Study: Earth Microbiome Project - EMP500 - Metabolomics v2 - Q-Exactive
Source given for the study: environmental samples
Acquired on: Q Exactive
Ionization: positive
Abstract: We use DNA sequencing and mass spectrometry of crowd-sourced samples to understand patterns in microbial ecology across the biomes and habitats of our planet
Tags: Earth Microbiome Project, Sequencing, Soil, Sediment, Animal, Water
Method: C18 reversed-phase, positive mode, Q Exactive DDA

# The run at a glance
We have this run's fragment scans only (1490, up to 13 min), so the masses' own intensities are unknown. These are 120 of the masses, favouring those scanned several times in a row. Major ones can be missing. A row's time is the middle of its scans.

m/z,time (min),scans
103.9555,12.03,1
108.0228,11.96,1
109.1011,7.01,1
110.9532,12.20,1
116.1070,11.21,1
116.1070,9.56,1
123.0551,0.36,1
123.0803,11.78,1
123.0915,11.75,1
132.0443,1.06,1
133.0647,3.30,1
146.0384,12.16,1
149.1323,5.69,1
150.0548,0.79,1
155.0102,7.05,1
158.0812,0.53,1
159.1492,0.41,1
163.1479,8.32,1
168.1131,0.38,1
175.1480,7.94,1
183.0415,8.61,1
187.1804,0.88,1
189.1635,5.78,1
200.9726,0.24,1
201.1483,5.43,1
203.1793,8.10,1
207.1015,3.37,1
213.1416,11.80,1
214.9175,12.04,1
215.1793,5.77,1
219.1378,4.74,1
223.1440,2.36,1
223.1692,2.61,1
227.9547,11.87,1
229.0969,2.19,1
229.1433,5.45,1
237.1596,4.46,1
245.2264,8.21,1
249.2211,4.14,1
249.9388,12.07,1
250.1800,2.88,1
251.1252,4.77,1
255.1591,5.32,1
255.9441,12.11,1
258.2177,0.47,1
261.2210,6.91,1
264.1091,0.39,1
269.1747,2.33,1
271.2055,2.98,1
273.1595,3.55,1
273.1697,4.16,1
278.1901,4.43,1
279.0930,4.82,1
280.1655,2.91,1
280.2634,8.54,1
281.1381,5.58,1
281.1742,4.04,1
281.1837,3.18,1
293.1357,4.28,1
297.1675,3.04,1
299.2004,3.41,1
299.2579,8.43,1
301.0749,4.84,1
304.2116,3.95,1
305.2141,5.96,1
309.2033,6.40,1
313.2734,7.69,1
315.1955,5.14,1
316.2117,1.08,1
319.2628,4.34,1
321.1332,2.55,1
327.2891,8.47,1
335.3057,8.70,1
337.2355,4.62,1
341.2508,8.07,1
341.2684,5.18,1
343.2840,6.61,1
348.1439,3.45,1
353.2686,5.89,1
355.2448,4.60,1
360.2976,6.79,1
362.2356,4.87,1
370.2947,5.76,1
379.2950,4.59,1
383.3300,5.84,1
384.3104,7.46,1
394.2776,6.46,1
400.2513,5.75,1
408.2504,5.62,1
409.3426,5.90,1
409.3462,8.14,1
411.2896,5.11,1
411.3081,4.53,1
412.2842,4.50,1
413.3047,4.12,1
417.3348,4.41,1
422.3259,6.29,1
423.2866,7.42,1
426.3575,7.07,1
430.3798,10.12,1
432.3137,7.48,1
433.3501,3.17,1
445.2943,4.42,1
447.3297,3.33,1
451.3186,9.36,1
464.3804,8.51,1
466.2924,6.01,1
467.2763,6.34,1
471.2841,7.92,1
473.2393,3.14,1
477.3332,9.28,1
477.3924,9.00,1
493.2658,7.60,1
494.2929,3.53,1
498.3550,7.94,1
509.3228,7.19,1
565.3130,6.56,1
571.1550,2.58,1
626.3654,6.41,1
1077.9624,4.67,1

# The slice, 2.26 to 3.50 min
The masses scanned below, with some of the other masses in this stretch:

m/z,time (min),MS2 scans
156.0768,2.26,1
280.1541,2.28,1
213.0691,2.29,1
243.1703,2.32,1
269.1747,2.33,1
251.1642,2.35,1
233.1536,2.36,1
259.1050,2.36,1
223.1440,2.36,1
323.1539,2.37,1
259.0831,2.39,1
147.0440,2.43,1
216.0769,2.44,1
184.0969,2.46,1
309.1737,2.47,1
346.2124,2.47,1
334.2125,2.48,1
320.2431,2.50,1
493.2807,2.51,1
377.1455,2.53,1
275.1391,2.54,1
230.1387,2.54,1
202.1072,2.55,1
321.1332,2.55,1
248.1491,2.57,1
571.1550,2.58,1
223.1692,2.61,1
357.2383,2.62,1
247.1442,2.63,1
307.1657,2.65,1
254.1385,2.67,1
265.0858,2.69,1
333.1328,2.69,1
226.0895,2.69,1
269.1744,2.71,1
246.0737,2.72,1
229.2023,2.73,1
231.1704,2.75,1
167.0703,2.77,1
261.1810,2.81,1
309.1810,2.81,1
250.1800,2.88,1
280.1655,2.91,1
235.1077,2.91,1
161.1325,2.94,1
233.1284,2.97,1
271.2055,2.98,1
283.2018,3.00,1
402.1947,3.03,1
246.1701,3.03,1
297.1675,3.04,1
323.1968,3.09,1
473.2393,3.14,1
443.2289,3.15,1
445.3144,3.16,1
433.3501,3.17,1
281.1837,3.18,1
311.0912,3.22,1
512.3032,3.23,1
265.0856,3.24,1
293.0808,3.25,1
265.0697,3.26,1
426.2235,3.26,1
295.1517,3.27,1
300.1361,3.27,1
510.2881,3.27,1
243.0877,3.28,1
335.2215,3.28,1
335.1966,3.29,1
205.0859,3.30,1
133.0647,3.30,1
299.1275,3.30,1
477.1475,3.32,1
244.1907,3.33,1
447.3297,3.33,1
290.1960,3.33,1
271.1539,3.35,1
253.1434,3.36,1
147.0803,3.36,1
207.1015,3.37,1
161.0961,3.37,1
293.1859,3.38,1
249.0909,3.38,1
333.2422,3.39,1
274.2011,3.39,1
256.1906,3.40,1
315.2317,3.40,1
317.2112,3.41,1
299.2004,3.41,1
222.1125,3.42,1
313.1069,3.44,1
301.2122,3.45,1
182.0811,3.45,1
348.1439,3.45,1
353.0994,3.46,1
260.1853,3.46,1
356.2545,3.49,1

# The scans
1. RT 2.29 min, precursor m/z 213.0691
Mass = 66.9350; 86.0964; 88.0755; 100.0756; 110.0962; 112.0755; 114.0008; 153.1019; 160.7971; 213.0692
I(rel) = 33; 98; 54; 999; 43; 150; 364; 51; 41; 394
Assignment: Likely formula C9H12N2O2S ([M+H]+, ion C9H13N2O2S+).
Peaks: 88.0755 C4H10NO+ | 100.0756 C5H10NO+ | 110.0962 C7H12N+ | 112.0755 C6H10NO+ | 114.0008 C4H4NOS+ | 153.1019 C8H13N2O+ | 213.0692 C9H13N2O2S+ (precursor)

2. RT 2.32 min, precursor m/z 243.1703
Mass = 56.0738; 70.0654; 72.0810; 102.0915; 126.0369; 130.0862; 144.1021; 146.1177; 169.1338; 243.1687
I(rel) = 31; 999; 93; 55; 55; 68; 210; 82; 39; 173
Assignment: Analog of H-Pro-Val-OH (CC(C)C(NC(=O)C1CCCN1)C(=O)O); mass difference +28.0313, +C2H4. Ion C12H23N2O3+, neutral C12H22N2O3. The link is tentative.
Peaks: 70.0654 C4H8N+ | 72.0810 C4H10N+ | 102.0915 C5H12NO+ | 130.0862 C6H12NO2+ | 144.1021 C7H14NO2+ | 146.1177 C7H16NO2+ | 169.1338 C9H17N2O+ | 243.1687 C12H23N2O3+ (precursor)

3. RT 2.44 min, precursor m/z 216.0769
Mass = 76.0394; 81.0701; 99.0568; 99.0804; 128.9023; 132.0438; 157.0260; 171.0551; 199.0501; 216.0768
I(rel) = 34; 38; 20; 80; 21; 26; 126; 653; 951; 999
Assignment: Likely formula C11H9N3O2 ([M+H]+, ion C11H10N3O2+).
Peaks: 171.0551 C10H7N2O+ | 199.0501 C11H7N2O2+ | 216.0768 C11H10N3O2+ (precursor)

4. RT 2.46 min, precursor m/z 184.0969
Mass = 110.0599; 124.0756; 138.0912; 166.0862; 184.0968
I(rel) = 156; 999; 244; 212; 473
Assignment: Likely formula C9H13NO3 ([M+H]+, ion C9H14NO3+).
Peaks: 110.0599 C6H8NO+ | 124.0756 C7H10NO+ | 138.0912 C8H12NO+ | 166.0862 C9H12NO2+ | 184.0968 C9H14NO3+ (precursor)
Candidates for C9H13NO3 [M+H]+, with the chance of each: CC1(C)OC(=O)C2C(=O)NCCC21 (7%) | O=C(O)CC12CCCN1C(=O)CC2 (in silico) (4%) | other (89%)

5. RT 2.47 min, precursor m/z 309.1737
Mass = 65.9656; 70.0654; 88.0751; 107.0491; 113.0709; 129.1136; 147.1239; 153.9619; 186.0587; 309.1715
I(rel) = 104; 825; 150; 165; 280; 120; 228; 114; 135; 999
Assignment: Fragments with one fitting formula: 147.1239 C5H15N4O+, 129.1136 C5H13N4+, 113.0709 C5H9N2O+, 107.0491 C7H7O+, 70.0654 C4H8N+. Often a marker: 70.0654 (proline immonium); isomers are possible. No confident formula. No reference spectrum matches.

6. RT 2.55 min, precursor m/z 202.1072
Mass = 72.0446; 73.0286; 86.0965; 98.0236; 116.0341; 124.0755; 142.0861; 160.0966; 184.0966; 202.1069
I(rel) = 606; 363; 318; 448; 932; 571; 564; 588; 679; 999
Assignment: pantothenic acid, C9H17NO5, [M+H-H2O]+, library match (level 2). SMILES CC(C)(CO)C(O)C(=O)NCCC(=O)O.
Peaks: 72.0446 C3H6NO+ | 73.0286 C3H5O2+ | 86.0965 C5H12N+ | 98.0236 C4H4NO2+ | 116.0341 C4H6NO3+ (*C(=O)NCCC(=O)O) | 124.0755 C7H10NO+ | 142.0861 C7H12NO2+ | 160.0966 C7H14NO3+ | 184.0966 C9H14NO3+ | 202.1069 C9H16NO4+ (precursor)

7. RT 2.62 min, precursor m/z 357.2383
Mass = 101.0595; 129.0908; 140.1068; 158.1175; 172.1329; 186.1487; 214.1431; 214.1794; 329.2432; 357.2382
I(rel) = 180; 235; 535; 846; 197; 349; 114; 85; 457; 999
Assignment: The ion is C18H33N2O5+.
Peaks: 101.0595 C5H9O2+ | 129.0908 C7H13O2+ | 140.1068 C8H14NO+ | 158.1175 C8H16NO2+ | 172.1329 C9H18NO2+ | 186.1487 C10H20NO2+ | 214.1431 C11H20NO3+ | 214.1794 C12H24NO2+ | 329.2432 C17H33N2O4+ | 357.2382 C18H33N2O5+ (precursor)

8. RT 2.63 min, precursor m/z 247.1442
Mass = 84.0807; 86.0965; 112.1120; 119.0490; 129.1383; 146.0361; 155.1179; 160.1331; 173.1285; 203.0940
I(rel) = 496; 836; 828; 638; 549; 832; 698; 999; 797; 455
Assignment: The ion is C14H19N2O2+. This ion alone may not settle the call.
Peaks: 84.0807 C5H10N+ | 86.0965 C5H12N+ | 112.1120 C7H14N+ | 119.0490 C8H7O+ | 146.0361 C9H6O2+• | 155.1179 C8H15N2O+ | 203.0940 C12H13NO2+•

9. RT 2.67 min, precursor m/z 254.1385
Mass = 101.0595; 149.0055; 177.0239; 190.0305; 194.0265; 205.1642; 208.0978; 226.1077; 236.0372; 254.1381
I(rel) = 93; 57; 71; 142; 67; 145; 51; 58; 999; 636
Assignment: Best ion formula, uncertain: C13H20NO4+. This ion alone may not settle the call. Some main peaks are unassigned, so the spectrum may be mixed.

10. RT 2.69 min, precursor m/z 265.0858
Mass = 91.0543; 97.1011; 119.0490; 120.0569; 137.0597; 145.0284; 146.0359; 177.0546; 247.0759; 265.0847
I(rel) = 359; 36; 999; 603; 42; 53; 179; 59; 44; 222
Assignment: The ion is C17H13O3+.
Peaks: 91.0543 C7H7+ | 119.0490 C8H7O+ | 120.0569 C8H8O+• | 145.0284 C9H5O2+ | 146.0359 C9H6O2+• | 177.0546 C10H9O3+ | 247.0759 C17H11O2+ | 265.0847 C17H13O3+ (precursor)

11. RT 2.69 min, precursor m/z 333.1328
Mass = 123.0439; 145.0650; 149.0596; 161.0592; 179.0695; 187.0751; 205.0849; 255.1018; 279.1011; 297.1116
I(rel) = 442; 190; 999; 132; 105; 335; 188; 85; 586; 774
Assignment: The ion is C18H21O6+.
Peaks: 123.0439 C7H7O2+ | 145.0650 C10H9O+ | 149.0596 C9H9O2+ | 161.0592 C10H9O2+ | 179.0695 C10H11O3+ | 187.0751 C12H11O2+ | 205.0849 C12H13O3+ | 255.1018 C16H15O3+ | 279.1011 C18H15O3+ | 297.1116 C18H17O4+

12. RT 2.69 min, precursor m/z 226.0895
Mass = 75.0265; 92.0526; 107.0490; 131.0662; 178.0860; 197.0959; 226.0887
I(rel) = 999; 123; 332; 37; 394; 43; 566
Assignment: Likely formula C11H15NO2S ([M+H]+, ion C11H16NO2S+).
Peaks: 75.0265 C3H7S+ | 92.0526 C3H10NS+ | 107.0490 C7H7O+ | 178.0860 C10H12NO2+ | 226.0887 C11H16NO2S+ (precursor)
Candidates for C11H15NO2S [M+H]+, with the chance of each: CSCCNC(=O)Cc1ccc(O)cc1 (in silico) (22%) | other (78%)

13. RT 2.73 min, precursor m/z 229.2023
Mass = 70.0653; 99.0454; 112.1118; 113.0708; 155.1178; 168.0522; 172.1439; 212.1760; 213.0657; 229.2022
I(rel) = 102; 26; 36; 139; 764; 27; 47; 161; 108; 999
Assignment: Likely formula C11H24N4O ([M+H]+, ion C11H25N4O+).
Peaks: 70.0653 C4H8N+ | 112.1118 C7H14N+ | 113.0708 C5H9N2O+ | 155.1178 C8H15N2O+ | 172.1439 C8H18N3O+ | 212.1760 C11H22N3O+ | 229.2022 C11H25N4O+ (precursor)
Candidates for C11H24N4O [M+H]+, with the chance of each: NCCCNCCCCN1CCCNC1=O (in silico) (15%) | N-(3-aminopropyl)-N'-(3-isocyanatopropyl)butane-1,4-diamine, NCCCNCCCCNCCCN=C=O (3%) | other (82%)

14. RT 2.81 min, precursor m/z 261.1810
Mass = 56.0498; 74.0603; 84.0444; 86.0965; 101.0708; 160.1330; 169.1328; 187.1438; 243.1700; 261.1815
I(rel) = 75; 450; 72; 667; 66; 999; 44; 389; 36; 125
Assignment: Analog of Thr-Ile (CCC(C)C(NC(=O)C(N)C(C)O)C(=O)O); mass difference +28.0313, +C2H4. Ion C12H25N2O4+, neutral C12H24N2O4. Treat the relationship as a lead only.
Peaks: 56.0498 C3H6N+ | 74.0603 C3H8NO+ | 84.0444 C4H6NO+ | 86.0965 C5H12N+ | 101.0708 C4H9N2O+ | 160.1330 C8H18NO2+ | 169.1328 C9H17N2O+ | 187.1438 C9H19N2O2+ | 243.1700 C12H23N2O3+ | 261.1815 C12H25N2O4+ (precursor)

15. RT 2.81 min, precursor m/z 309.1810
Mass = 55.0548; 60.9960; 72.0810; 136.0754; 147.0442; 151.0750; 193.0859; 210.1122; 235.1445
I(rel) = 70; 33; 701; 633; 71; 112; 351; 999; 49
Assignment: Likely formula C16H24N2O4 ([M+H]+, ion C16H25N2O4+). Likely class: Carboxylic acids and derivatives.
Peaks: 55.0548 C4H7+ | 72.0810 C4H10N+ | 136.0754 C8H10NO+ | 147.0442 C9H7O2+ | 151.0750 C9H11O2+ | 193.0859 C11H13O3+ | 210.1122 C11H16NO3+ | 235.1445 C13H19N2O2+
Candidates for C16H24N2O4 [M+H]+, with the chance of each: CCOC(=O)C(Cc1ccc(O)cc1)NC(=O)C(N)C(C)C (in silico) (20%) | other (80%)

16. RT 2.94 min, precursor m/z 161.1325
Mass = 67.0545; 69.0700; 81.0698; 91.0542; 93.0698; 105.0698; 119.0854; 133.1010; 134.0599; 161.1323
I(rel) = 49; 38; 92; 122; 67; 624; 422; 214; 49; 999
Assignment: The ion is C12H17+.
Peaks: 67.0545 C5H7+ | 69.0700 C5H9+ | 81.0698 C6H9+ | 91.0542 C7H7+ | 93.0698 C7H9+ | 105.0698 C8H9+ | 119.0854 C9H11+ | 133.1010 C10H13+ | 161.1323 C12H17+ (precursor)

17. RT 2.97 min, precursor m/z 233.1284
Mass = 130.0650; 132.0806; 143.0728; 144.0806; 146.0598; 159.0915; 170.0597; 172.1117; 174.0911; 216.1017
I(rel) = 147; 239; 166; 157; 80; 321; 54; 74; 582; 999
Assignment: Tryptophan ethyl ester, C13H16N2O2, [M+H]+, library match (level 2). SMILES CCOC(=O)C(N)Cc1c[nH]c2ccccc12. Class: Organic acids and derivatives / Carboxylic acids and derivatives.
Peaks: 130.0650 C9H8N+ indolylmethyl (quinolinium) | 132.0806 C9H10N+ (*Cc1c[nH]c2ccccc12) | 143.0728 C10H9N+• | 144.0806 C10H10N+ | 146.0598 C9H8NO+ | 159.0915 C10H11N2+ tryptophan immonium | 170.0597 C11H8NO+ | 172.1117 C12H14N+ | 174.0911 C11H12NO+ | 216.1017 C13H14NO2+

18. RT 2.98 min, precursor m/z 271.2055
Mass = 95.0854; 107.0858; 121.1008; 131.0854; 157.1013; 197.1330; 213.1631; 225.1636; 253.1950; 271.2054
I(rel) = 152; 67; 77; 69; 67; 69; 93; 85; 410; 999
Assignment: The ion is C19H27O+. Likely class: Steroids and steroid derivatives.
Peaks: 95.0854 C7H11+ | 107.0858 C8H11+ | 131.0854 C10H11+ | 157.1013 C12H13+ | 197.1330 C15H17+ | 213.1631 C16H21+ | 225.1636 C17H21+ | 253.1950 C19H25+ | 271.2054 C19H27O+ (precursor)

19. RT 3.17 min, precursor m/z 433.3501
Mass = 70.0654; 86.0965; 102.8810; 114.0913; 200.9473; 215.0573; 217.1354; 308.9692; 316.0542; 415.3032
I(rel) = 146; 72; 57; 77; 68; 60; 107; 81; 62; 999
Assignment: Fragments with one fitting formula: 114.0913 C6H12NO+, 86.0965 C5H12N+, 70.0654 C4H8N+. No confident formula. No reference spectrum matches.

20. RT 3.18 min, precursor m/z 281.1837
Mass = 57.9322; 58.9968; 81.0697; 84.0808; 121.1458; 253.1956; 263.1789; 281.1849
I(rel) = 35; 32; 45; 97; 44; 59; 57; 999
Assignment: The ion is C13H26N2NaO3+. This ion alone may not settle the call.

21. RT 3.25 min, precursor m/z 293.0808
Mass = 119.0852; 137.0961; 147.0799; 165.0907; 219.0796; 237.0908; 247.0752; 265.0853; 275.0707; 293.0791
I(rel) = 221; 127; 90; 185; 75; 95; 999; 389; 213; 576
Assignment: The ion is C18H13O4+.
Peaks: 219.0796 C16H11O+ | 237.0908 C16H13O2+ | 247.0752 C17H11O2+ | 265.0853 C17H13O3+ | 275.0707 C18H11O3+ | 293.0791 C18H13O4+ (precursor)

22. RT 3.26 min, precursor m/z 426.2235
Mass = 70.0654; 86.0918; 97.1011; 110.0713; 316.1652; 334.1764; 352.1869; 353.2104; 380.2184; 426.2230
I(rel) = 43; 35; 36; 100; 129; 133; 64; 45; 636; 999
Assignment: Best ion formula, uncertain: C20H32N3O7+. This ion alone may not settle the call.
Peaks: 70.0654 C4H8N+ | 97.1011 C7H13+ | 110.0713 C5H8N3+ | 316.1652 C17H22N3O3+ | 334.1764 C17H24N3O4+ | 352.1869 C17H26N3O5+ | 380.2184 C19H30N3O5+ | 426.2230 C20H32N3O7+ (precursor)

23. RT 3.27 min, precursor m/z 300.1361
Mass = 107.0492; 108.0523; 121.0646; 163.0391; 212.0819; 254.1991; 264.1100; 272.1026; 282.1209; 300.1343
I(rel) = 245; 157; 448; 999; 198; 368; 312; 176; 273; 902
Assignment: Fragments with one fitting formula: 121.0646 C8H9O+, 107.0492 C7H7O+. No confident formula. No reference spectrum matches.

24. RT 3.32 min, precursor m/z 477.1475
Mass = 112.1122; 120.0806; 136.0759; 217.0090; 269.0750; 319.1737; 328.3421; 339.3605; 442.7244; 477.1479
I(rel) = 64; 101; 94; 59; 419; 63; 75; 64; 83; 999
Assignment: Fragments with one fitting formula: 136.0759 C8H10NO+, 120.0806 C8H10N+, 112.1122 C7H14N+. Often a marker: 136.0759 (tyrosine immonium), 120.0806 (phenylalanine immonium); isomers are possible. No confident formula. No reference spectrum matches.

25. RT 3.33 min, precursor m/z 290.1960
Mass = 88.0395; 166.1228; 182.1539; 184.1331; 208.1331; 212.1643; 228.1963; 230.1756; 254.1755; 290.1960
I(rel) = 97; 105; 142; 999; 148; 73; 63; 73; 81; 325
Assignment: Likely formula C14H27NO5 ([M+H]+, ion C14H28NO5+).
Peaks: 88.0395 C3H6NO2+ | 182.1539 C11H20NO+ | 184.1331 C10H18NO2+ | 208.1331 C12H18NO2+ | 212.1643 C12H22NO2+ | 228.1963 C13H26NO2+ | 230.1756 C12H24NO3+ | 254.1755 C14H24NO3+ | 290.1960 C14H28NO5+ (precursor)

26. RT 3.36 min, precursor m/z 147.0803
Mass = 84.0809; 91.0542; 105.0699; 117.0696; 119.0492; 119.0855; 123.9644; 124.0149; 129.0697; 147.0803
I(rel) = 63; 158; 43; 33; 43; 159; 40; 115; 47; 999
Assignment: Precursor loses H2O to 129.0697, CO to 119.0855, C2H4 to 119.0492, C2H2O to 105.0699. Fragments with one fitting formula: 129.0697 C10H9+, 119.0855 C9H11+, 117.0696 C9H9+, 105.0699 C8H9+, 91.0542 C7H7+, 84.0809 C5H10N+. Often a marker: 91.0542 (benzyl or tropylium), 84.0809 (lysine or pipecolate immonium); isomers are possible. No confident formula. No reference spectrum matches.

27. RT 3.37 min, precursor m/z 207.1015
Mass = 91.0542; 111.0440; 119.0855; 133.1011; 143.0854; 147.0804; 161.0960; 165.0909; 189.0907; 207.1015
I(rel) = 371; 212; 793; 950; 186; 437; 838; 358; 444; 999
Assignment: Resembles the [M+H]+ spectrum of Terrecyclic Acid (C=C1C(=O)CC2C3CCC(C(=O)O)C12CC3(C)C, m/z 249.1485); the precursor differs by -C3H6. Formula C12H14O3, [M+H]+. Treat the relationship as a lead only.
Peaks: 91.0542 C7H7+ | 111.0440 C6H7O2+ | 119.0855 C9H11+ | 133.1011 C10H13+ | 143.0854 C11H11+ | 147.0804 C10H11O+ | 161.0960 C11H13O+ | 165.0909 C10H13O2+ | 189.0907 C12H13O2+ | 207.1015 C12H15O3+ (precursor)

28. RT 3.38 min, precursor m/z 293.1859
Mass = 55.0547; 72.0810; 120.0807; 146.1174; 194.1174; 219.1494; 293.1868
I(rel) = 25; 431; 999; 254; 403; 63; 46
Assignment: [M+H]+ of C16H24N2O3; probably CCOC(=O)C(Cc1ccccc1)NC(=O)C(N)C(C)C or a near isomer. Likely class: Carboxylic acids and derivatives.
Peaks: 72.0810 C4H10N+ | 120.0807 C8H10N+ | 146.1174 C7H16NO2+ | 194.1174 C11H16NO2+ | 219.1494 C13H19N2O+ | 293.1868 C16H25N2O3+ (precursor)

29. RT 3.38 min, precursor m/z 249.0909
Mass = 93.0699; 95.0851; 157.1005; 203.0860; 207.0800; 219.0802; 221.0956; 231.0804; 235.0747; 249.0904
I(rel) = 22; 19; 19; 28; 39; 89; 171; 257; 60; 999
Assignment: The ion is C17H13O2+.
Peaks: 203.0860 C16H11+ | 207.0800 C15H11O+ | 219.0802 C16H11O+ | 221.0956 C16H13O+ | 231.0804 C17H11O+ | 235.0747 C16H11O2+ | 249.0904 C17H13O2+ (precursor)

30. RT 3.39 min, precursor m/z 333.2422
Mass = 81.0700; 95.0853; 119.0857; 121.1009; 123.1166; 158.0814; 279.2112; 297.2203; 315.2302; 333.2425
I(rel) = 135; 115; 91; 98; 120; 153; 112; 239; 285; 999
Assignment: Precursor loses 2 H2O to 297.2203, 3 H2O to 279.2112. Fragments with one fitting formula: 123.1166 C9H15+, 119.0857 C9H11+, 95.0853 C7H11+, 81.0700 C6H9+. No confident formula. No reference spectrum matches.

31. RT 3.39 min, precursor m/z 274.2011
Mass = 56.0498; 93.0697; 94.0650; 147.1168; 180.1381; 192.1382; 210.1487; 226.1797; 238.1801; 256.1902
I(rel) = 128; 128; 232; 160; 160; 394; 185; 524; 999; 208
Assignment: Likely formula C14H27NO4 ([M+H]+, ion C14H28NO4+).
Peaks: 56.0498 C3H6N+ | 93.0697 C7H9+ | 94.0650 C6H8N+ | 147.1168 C11H15+ | 180.1381 C11H18NO+ | 192.1382 C12H18NO+ | 210.1487 C12H20NO2+ | 226.1797 C13H24NO2+ | 238.1801 C14H24NO2+ | 256.1902 C14H26NO3+

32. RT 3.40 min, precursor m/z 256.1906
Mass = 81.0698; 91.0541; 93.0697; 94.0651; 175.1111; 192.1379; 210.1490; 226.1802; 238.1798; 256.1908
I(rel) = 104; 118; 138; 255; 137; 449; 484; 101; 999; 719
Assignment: Elutes with scan 31, and the two masses fit one molecule, C14H27NO4, as [M+H]+ there and [M+H-H2O]+ here. That would make the ion C14H26NO3+.
Peaks: 81.0698 C6H9+ | 91.0541 C7H7+ | 93.0697 C7H9+ | 94.0651 C6H8N+ | 175.1111 C12H15O+ | 192.1379 C12H18NO+ | 210.1490 C12H20NO2+ | 226.1802 C13H24NO2+ | 238.1798 C14H24NO2+ | 256.1908 C14H26NO3+ (precursor)

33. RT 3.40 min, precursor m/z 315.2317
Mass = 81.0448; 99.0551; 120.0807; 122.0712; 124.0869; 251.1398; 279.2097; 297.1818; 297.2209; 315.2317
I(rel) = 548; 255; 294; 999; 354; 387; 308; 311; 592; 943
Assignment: Precursor loses H2O to 297.2209, 2 H2O to 279.2097. Fragments with one fitting formula: 124.0869 C6H10N3+, 99.0551 C4H7N2O+, 81.0448 C4H5N2+. No confident formula. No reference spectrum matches.

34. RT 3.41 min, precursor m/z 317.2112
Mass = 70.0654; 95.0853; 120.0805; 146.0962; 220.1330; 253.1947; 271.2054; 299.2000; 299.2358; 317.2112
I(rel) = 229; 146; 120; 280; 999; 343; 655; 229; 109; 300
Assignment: Precursor loses H2O to 299.2000, CH2O2 to 271.2054, CH2O2 + H2O to 253.1947. Fragments with one fitting formula: 95.0853 C7H11+, 70.0654 C4H8N+. Often a marker: 70.0654 (proline immonium); isomers are possible. No confident formula. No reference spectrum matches.

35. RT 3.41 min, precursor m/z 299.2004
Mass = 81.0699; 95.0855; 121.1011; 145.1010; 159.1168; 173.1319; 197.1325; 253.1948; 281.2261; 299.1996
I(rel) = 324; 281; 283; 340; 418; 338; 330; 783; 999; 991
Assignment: Precursor loses CH2O2 to 253.1948. Fragments with one fitting formula: 173.1319 C13H17+, 159.1168 C12H15+, 145.1010 C11H13+, 95.0855 C7H11+, 81.0699 C6H9+. No confident formula. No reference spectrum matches.

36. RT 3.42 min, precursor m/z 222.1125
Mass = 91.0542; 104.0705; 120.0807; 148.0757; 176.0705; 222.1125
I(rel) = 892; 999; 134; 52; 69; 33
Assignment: Likely ethyl 2-[(2-phenylacetyl)amino]acetate, CCOC(=O)CNC(=O)Cc1ccccc1 (C12H15NO3, [M+H]+). Likely class: Carboxylic acids and derivatives.
Peaks: 91.0542 C7H7+ benzyl/tropylium | 104.0705 C4H10NO2+ (*NCC(=O)OCC) | 120.0807 C8H10N+ | 148.0757 C9H10NO+ (*CNC(=O)Cc1ccccc1) | 176.0705 C10H10NO2+ | 222.1125 C12H16NO3+ (precursor)
Candidates for C12H15NO3 [M+H]+, with the chance of each: ethyl 2-[(2-phenylacetyl)amino]acetate, CCOC(=O)CNC(=O)Cc1ccccc1 (72%) | other (28%)

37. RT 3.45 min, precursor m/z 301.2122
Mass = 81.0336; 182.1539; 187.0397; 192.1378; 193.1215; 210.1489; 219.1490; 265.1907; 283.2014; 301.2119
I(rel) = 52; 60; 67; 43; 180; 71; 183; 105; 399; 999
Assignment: The ion is C15H29N2O4+. A better scan would help confirm this.
Peaks: 81.0336 C5H5O+ | 182.1539 C11H20NO+ | 192.1378 C12H18NO+ | 193.1215 C12H17O2+ | 210.1489 C12H20NO2+ | 219.1490 C13H19N2O+ | 265.1907 C15H25N2O2+ | 283.2014 C15H27N2O3+ | 301.2119 C15H29N2O4+ (precursor)
Candidates for C15H28N2O4 [M+H]+, with the chance of each: 6-amino-2-(9-oxononanoylamino)hexanoic acid, NCCCCC(NC(=O)CCCCCCCC=O)C(=O)O (12%) | 6-amino-2-(8-oxononanoylamino)hexanoic acid, CC(=O)CCCCCCC(=O)NC(CCCCN)C(=O)O (7%) | other (81%)

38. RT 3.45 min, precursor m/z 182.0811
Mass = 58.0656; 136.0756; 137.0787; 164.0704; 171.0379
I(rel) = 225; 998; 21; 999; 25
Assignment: Likely formula C9H11NO3 ([M+H]+, ion C9H12NO3+).
Peaks: 58.0656 C3H8N+ | 136.0756 C8H10NO+ | 164.0704 C9H10NO2+
Candidates for C9H11NO3 [M+H]+, with the chance of each: Tyrosine, NC(Cc1ccc(O)cc1)C(=O)O (13%) | other (87%)

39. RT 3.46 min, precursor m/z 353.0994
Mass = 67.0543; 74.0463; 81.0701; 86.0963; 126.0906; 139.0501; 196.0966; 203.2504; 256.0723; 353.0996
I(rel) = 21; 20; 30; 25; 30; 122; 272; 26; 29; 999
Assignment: The ion is C18H18NaO6+. This ion alone may not settle the call.

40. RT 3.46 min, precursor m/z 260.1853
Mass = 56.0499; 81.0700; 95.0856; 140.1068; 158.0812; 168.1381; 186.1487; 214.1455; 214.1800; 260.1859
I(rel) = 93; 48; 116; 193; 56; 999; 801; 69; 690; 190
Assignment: The ion is C13H26NO4+. Likely class: Carboxylic acids and derivatives.
Peaks: 56.0499 C3H6N+ | 81.0700 C6H9+ | 95.0856 C7H11+ | 140.1068 C8H14NO+ | 158.0812 C7H12NO3+ | 168.1381 C10H18NO+ | 186.1487 C10H20NO2+ | 214.1800 C12H24NO2+ | 260.1859 C13H26NO4+ (precursor)

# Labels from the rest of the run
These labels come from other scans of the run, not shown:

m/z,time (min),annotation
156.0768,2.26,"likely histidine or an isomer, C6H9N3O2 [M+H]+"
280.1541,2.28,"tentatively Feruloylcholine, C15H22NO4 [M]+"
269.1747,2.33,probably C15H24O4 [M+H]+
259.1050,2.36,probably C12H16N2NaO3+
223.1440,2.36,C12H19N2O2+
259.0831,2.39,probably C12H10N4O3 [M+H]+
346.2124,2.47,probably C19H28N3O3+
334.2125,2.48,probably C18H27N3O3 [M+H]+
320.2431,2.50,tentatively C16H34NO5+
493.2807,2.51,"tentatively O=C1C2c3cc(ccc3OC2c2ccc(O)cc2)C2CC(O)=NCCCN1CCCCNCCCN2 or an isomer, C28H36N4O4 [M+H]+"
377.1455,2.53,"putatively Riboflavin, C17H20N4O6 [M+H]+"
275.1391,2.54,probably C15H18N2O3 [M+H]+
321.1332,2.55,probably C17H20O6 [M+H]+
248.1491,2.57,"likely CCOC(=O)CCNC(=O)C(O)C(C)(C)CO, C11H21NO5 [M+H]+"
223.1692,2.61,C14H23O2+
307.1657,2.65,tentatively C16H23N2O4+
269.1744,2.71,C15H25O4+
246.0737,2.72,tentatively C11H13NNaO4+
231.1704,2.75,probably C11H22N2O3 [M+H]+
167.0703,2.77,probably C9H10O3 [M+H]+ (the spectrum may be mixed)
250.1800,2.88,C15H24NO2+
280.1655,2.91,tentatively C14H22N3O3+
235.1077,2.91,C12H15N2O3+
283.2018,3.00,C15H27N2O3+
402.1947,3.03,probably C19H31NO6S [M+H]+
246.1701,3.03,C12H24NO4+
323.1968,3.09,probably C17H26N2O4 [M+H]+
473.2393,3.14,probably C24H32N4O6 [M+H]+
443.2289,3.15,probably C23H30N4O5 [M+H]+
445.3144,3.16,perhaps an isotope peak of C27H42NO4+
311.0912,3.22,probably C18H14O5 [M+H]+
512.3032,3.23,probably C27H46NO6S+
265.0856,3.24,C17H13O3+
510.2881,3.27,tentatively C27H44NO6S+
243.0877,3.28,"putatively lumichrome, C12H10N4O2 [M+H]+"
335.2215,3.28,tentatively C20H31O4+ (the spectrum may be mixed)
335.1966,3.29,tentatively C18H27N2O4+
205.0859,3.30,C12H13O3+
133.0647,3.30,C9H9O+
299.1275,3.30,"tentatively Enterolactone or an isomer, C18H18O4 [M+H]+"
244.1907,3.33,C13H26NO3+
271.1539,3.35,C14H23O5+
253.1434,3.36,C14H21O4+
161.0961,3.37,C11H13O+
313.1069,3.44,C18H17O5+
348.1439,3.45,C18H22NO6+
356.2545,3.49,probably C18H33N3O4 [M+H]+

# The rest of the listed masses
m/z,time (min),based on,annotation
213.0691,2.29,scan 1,probably C9H12N2O2S [M+H]+
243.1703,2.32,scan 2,C12H23N2O3+
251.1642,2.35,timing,probably [M+H-H2O]+ of the molecule that gives 269.1747 (C15H24O4)
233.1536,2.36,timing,probably [M+H-2H2O]+ of the molecule that gives 269.1747 (C15H24O4)
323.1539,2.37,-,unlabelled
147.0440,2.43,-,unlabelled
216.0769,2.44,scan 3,probably C11H9N3O2 [M+H]+
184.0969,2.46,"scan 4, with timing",probably [M+H-2H2O]+ of the molecule that gives 202.1072 (putatively pantothenic acid)
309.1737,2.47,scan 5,unlabelled
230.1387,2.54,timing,probably [M+H-H2O]+ of the molecule that gives 248.1491 (likely CCOC(=O)CCNC(=O)C(O)C(C)(C)CO)
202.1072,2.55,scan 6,"putatively pantothenic acid, C9H17NO5 [M+H-H2O]+"
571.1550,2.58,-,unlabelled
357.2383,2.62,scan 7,C18H33N2O5+
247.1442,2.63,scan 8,probably C14H19N2O2+
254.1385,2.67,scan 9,tentatively C13H20NO4+ (the spectrum may be mixed)
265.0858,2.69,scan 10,C17H13O3+
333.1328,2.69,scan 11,C18H21O6+
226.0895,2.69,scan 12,probably C11H15NO2S [M+H]+
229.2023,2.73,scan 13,probably C11H24N4O [M+H]+
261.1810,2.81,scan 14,C12H25N2O4+
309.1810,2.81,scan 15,probably C16H24N2O4 [M+H]+
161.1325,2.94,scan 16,C12H17+
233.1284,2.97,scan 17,"putatively Tryptophan ethyl ester, C13H16N2O2 [M+H]+"
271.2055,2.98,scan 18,C19H27O+
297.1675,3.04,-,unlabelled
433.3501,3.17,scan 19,unlabelled
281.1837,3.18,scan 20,probably C13H26N2NaO3+
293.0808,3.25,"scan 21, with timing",probably [M+H-H2O]+ of the molecule that gives 311.0912 (C18H14O5)
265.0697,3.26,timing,probably [M+Na]+ of the molecule that gives 243.0877 (putatively lumichrome)
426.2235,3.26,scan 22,tentatively C20H32N3O7+
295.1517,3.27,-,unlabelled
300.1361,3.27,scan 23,unlabelled
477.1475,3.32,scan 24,unlabelled
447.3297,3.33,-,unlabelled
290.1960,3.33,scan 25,probably C14H27NO5 [M+H]+
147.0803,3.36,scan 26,unlabelled
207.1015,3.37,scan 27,probably C12H14O3 [M+H]+
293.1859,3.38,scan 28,"likely CCOC(=O)C(Cc1ccccc1)NC(=O)C(N)C(C)C or an isomer, C16H24N2O3 [M+H]+"
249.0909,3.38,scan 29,C17H13O2+
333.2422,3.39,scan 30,unlabelled
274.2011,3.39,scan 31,probably C14H27NO4 [M+H]+
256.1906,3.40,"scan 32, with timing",probably [M+H-H2O]+ of the molecule that gives 274.2011 (C14H27NO4)
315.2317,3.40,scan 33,unlabelled
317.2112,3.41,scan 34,unlabelled
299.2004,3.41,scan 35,unlabelled
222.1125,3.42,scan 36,"likely ethyl 2-[(2-phenylacetyl)amino]acetate, C12H15NO3 [M+H]+"
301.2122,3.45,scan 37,probably C15H29N2O4+
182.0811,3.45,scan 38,probably C9H11NO3 [M+H]+
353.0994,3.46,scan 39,probably C18H18NaO6+
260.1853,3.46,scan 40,C13H26NO4+

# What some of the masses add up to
- At 2.33 min, 3 masses probably come from one molecule, C15H24O4: 269.1747 [M+H]+, 251.1642 [M+H-H2O]+ and 233.1536 [M+H-2H2O]+.
- At 2.55 min, 2 masses probably come from one molecule, putatively pantothenic acid (C9H17NO5): 202.1072 [M+H-H2O]+ and 184.0969 [M+H-2H2O]+.
- At 2.57 min, 2 masses probably come from one molecule, likely CCOC(=O)CCNC(=O)C(O)C(C)(C)CO (C11H21NO5): 248.1491 [M+H]+ and 230.1387 [M+H-H2O]+.
- At 3.22 min, 2 masses probably come from one molecule, C18H14O5: 311.0912 [M+H]+ and 293.0808 [M+H-H2O]+.
- At 3.28 min, 2 masses probably come from one molecule, putatively lumichrome (C12H10N4O2): 243.0877 [M+H]+ and 265.0697 [M+Na]+.
- At 3.39 min, 2 masses probably come from one molecule, C14H27NO4: 274.2011 [M+H]+ and 256.1906 [M+H-H2O]+.